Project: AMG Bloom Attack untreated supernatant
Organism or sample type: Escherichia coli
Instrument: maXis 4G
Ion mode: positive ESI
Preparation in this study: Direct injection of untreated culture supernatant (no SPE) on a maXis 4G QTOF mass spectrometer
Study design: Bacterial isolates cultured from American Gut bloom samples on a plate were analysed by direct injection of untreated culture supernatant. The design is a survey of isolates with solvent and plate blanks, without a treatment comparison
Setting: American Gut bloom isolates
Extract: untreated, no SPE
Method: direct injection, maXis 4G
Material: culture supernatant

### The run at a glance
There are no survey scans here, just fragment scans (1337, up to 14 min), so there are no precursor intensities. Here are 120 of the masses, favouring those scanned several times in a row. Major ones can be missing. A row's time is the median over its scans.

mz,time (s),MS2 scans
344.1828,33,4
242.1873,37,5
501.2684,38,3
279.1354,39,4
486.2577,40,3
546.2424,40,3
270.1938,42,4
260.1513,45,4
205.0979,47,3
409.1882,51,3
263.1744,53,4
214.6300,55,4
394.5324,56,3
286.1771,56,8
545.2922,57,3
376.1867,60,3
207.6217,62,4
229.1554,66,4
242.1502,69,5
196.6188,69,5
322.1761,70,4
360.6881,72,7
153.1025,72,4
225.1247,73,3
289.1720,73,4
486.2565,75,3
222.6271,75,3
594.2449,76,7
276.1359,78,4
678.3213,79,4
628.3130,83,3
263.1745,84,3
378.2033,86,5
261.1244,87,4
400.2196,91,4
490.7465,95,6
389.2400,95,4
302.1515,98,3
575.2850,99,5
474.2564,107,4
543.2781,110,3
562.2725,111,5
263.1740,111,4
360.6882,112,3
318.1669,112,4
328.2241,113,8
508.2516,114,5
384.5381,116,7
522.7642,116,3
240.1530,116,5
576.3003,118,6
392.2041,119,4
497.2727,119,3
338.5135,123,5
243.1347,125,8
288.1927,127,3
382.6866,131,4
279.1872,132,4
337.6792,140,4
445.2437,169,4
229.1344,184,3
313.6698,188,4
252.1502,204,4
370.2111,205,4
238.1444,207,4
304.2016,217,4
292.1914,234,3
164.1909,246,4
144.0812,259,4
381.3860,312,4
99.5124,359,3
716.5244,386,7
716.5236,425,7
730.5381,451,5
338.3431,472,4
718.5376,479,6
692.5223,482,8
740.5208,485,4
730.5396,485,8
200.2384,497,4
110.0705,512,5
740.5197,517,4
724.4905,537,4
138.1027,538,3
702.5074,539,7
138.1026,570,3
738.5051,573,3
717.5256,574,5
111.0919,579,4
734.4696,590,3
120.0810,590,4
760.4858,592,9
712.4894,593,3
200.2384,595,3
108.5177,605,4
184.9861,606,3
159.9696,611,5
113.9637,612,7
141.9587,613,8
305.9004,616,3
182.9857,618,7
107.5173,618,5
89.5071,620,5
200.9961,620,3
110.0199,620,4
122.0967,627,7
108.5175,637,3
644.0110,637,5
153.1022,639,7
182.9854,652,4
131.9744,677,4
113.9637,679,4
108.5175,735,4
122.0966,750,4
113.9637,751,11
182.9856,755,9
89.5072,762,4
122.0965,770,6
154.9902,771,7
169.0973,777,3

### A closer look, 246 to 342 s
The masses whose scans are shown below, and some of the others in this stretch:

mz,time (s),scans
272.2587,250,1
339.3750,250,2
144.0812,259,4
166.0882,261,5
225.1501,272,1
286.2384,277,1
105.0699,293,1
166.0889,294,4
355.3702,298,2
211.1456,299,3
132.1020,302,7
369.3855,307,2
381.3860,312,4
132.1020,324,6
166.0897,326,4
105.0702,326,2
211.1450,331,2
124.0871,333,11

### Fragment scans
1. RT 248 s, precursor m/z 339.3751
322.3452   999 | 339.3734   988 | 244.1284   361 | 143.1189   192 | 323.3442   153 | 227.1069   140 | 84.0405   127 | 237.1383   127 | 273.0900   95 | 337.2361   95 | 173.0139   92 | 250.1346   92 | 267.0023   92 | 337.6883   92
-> Not annotated.

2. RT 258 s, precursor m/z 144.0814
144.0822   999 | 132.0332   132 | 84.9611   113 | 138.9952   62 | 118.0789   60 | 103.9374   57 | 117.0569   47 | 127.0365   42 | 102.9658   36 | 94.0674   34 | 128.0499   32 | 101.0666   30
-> Ion formula probably C10H10N+. A better scan would help confirm this.

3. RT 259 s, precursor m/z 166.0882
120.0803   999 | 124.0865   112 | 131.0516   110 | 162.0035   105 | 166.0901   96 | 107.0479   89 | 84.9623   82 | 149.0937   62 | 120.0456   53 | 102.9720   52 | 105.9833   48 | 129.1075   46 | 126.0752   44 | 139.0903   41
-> Neutral losses: H2O + NH3 to 131.0516.

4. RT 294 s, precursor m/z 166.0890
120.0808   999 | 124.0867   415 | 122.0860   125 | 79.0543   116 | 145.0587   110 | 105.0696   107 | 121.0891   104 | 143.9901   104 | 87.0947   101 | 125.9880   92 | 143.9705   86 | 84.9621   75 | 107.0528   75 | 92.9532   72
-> Not annotated.

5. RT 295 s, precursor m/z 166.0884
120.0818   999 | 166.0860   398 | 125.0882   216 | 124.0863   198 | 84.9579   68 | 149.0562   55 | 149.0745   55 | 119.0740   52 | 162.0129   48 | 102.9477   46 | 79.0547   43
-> Neutral losses: CH2O2 to 120.0818. Small ions: 120.0818 C8H10N+. Often a marker: 120.0818 (phenylalanine immonium); isomers are possible.

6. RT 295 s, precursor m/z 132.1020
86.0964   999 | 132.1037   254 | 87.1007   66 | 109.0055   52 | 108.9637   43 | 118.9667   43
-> [M+H]+ of C6H13NO2; a weak lead is Leucine, CC(C)CC(N)C(=O)O or something close to it. A better scan would help confirm this.
Annotated peaks:
  m/z 86.0964 C5H12N+ loss of CH2O2

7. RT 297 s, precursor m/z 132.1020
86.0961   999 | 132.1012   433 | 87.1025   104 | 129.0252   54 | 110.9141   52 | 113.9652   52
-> [M+H]+ of C6H13NO2; a weak lead is Leucine, CC(C)CC(N)C(=O)O or something close to it.
Annotated peaks:
  m/z 132.1012 precursor
  m/z 86.0961 C5H12N+ loss of CH2O2

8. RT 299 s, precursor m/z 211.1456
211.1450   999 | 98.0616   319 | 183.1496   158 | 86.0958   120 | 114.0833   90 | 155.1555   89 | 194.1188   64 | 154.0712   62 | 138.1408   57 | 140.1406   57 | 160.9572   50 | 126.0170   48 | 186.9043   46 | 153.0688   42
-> Ion formula probably C11H19N2O2+.

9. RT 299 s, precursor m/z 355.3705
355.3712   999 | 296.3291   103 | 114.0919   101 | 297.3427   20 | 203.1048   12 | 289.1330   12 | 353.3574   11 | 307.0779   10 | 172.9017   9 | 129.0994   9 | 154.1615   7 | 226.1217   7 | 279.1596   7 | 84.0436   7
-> Small ions: 114.0919 C6H12NO+.

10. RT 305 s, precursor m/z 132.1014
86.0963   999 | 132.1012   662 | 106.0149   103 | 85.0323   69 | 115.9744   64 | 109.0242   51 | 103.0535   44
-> Ion formula probably C6H14NO2+.
Annotated peaks:
  m/z 132.1012 precursor
  m/z 86.0963 C5H12N+ loss of CH2O2

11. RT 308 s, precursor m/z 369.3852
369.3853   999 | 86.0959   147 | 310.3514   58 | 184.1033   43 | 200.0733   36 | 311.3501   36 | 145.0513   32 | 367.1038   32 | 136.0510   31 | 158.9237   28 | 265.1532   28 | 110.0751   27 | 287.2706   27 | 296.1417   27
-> Small ions: 86.0959 C5H12N+. Often a marker: 86.0959 (leucine or isoleucine immonium); isomers are possible.

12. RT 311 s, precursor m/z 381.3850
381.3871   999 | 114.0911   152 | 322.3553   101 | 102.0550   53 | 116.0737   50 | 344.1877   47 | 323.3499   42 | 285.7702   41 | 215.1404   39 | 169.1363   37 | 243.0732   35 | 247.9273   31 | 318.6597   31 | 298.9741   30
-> Small ions: 102.0550 C4H8NO2+.

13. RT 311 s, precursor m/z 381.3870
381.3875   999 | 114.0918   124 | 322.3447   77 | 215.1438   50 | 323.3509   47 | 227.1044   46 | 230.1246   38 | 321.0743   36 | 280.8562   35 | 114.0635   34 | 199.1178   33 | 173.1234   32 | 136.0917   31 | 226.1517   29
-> Small ions: 114.0918 C6H12NO+.

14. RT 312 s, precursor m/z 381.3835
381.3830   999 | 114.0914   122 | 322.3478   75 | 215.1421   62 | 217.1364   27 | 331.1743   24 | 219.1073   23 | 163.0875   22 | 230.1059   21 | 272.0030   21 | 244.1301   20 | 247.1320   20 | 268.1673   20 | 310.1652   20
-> Not annotated.

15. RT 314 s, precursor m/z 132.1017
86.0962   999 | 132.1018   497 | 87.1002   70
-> [M+H]+ of C6H13NO2; a weak lead is Leucine, CC(C)CC(N)C(=O)O or something close to it. A better scan would help confirm this.
Annotated peaks:
  m/z 132.1018 precursor
  m/z 86.0962 C5H12N+ loss of CH2O2

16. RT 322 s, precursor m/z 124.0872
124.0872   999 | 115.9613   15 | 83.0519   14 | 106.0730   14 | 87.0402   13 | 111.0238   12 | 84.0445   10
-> Ion formula probably C6H10N3+.

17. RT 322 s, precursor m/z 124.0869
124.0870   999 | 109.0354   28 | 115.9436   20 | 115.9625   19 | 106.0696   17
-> Ion formula probably C6H10N3+.

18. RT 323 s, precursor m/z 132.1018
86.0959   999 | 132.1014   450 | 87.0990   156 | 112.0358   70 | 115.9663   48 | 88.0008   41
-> [M+H]+ of C6H13NO2; a weak lead is Leucine, CC(C)CC(N)C(=O)O or something close to it. Class: Carboxylic acids and derivatives.
Annotated peaks:
  m/z 132.1014 precursor
  m/z 86.0959 C5H12N+ loss of CH2O2

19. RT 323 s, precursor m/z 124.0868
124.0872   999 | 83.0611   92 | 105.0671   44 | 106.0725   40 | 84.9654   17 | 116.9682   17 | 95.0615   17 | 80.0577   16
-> Ion formula probably C6H10N3+.

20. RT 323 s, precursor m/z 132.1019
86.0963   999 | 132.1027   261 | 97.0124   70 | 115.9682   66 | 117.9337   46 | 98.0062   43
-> [M+H]+ of C6H13NO2; a weak lead is Leucine, CC(C)CC(N)C(=O)O or something close to it. Class: Carboxylic acids and derivatives.
Annotated peaks:
  m/z 132.1027 precursor
  m/z 86.0963 C5H12N+ loss of CH2O2

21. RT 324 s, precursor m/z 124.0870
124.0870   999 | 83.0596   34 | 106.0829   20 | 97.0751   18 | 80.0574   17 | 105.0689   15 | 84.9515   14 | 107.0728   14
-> Composition C6H10N3+; not identified further.

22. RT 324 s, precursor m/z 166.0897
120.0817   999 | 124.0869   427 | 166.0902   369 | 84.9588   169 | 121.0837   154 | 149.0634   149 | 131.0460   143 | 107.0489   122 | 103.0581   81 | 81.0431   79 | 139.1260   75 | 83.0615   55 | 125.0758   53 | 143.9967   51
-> Neutral losses: NH3 to 149.0634.

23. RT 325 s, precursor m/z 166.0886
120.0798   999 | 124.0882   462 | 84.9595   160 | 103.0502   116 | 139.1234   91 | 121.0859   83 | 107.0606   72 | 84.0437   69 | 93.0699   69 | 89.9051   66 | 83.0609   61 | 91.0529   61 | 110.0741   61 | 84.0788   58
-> Unassigned.

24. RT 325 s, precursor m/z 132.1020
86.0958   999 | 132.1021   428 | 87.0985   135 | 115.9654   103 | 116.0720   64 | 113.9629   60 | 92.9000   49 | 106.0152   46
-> C6H14NO2+; most likely C6H13NO2 as [M+H]+. No structure assigned. Class: Carboxylic acids and derivatives. A better scan would help confirm this.
Annotated peaks:
  m/z 132.1021 precursor
  m/z 86.0958 C5H12N+ loss of CH2O2
Candidates for C6H13NO2 [M+H]+, with the chance of each:
  Leucine, CC(C)CC(N)C(=O)O 0.47
  Isoleucine, CCC(C)C(N)C(=O)O 0.06
  not listed 0.47

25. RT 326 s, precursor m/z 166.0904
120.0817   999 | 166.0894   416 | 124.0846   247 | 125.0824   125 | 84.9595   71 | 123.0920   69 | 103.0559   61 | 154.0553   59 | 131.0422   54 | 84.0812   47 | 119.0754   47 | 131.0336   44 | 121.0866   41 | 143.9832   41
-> No confident match or formula.

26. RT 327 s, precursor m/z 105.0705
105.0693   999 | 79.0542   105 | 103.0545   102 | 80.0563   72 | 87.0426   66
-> Composition C8H9+; not identified further.

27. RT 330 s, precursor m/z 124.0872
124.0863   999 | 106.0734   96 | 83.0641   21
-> Composition C6H10N3+; not identified further. A better scan would help confirm this.

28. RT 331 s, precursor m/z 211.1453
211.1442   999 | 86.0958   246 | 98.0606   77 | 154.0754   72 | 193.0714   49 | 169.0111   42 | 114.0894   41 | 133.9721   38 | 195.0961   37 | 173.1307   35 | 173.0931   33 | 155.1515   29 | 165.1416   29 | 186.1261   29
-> C11H19N2O2+; most likely C11H18N2O2 as [M+H]+. No structure assigned.

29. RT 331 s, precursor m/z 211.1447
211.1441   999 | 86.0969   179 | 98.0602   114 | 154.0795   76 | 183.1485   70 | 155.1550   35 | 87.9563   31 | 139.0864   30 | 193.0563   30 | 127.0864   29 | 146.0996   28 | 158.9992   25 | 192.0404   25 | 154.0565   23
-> Composition C11H19N2O2+; not identified further.
Annotated peaks:
  m/z 211.1441 precursor
  m/z 183.1485 C10H19N2O+ loss of CO
  m/z 155.1550 C9H19N2+ loss of C2O2
  m/z 139.0864 C7H11N2O+ loss of C4H8O
  m/z 127.0864 C6H11N2O+ loss of C5H8O
  m/z 98.0602 C5H8NO+
  m/z 86.0969 C5H12N+
Candidates for C11H18N2O2 [M+H]+, with the chance of each:
  CCCCC1NC(=O)C2CCCN2C1=O 0.14
  Cyclo(proline-leucine), CC(C)CC1NC(=O)C2CCCN2C1=O 0.08
  not listed 0.78

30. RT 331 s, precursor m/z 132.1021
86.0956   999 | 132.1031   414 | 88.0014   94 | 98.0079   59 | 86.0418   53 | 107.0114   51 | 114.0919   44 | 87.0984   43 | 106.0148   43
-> C6H14NO2+; most likely C6H13NO2 as [M+H]+. No structure assigned. Class: Carboxylic acids and derivatives.
Annotated peaks:
  m/z 132.1031 precursor
  m/z 114.0919 C6H12NO+ loss of H2O
  m/z 86.0956 C5H12N+ loss of CH2O2

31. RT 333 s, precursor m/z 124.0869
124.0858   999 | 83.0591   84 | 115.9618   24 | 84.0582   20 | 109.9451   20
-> Ion formula probably C6H10N3+. A better scan would help confirm this.

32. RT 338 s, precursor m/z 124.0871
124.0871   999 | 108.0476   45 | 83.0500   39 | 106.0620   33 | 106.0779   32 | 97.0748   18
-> C6H10N3+; most likely C6H9N3 as [M+H]+. No structure assigned.

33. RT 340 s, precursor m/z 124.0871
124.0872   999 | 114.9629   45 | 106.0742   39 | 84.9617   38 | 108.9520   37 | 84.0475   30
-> Ion formula probably C6H10N3+.

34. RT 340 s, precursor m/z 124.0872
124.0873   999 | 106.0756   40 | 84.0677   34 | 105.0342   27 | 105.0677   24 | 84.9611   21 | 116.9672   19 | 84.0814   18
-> Ion formula probably C6H10N3+.

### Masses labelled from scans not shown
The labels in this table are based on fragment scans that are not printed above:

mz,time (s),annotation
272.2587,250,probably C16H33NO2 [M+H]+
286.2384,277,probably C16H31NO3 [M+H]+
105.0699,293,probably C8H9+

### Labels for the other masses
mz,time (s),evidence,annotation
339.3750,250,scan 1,unknown
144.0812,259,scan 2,tentatively C10H10N+
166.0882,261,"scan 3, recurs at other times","unknown (perhaps background, or a peak's tail)"
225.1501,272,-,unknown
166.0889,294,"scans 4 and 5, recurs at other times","unknown (perhaps background, or a peak's tail)"
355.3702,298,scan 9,unknown
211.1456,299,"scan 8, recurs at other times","tentatively C11H19N2O2+ (perhaps background, or a peak's tail)"
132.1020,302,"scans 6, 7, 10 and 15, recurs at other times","tentatively Leucine or an isomer, C6H13NO2 [M+H]+ (perhaps background, or a peak's tail)"
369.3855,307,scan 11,unknown
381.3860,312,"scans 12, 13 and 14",unknown
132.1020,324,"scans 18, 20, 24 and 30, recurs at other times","tentatively Leucine or an isomer, C6H13NO2 [M+H]+ (perhaps background, or a peak's tail)"
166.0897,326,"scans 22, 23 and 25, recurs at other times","unknown (perhaps background, or a peak's tail)"
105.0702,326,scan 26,probably C8H9+
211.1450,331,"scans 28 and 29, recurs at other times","probably C11H18N2O2 [M+H]+ (perhaps background, or a peak's tail)"
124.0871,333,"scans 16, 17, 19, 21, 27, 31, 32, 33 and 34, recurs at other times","probably C6H9N3 [M+H]+ (perhaps background, or a peak's tail)"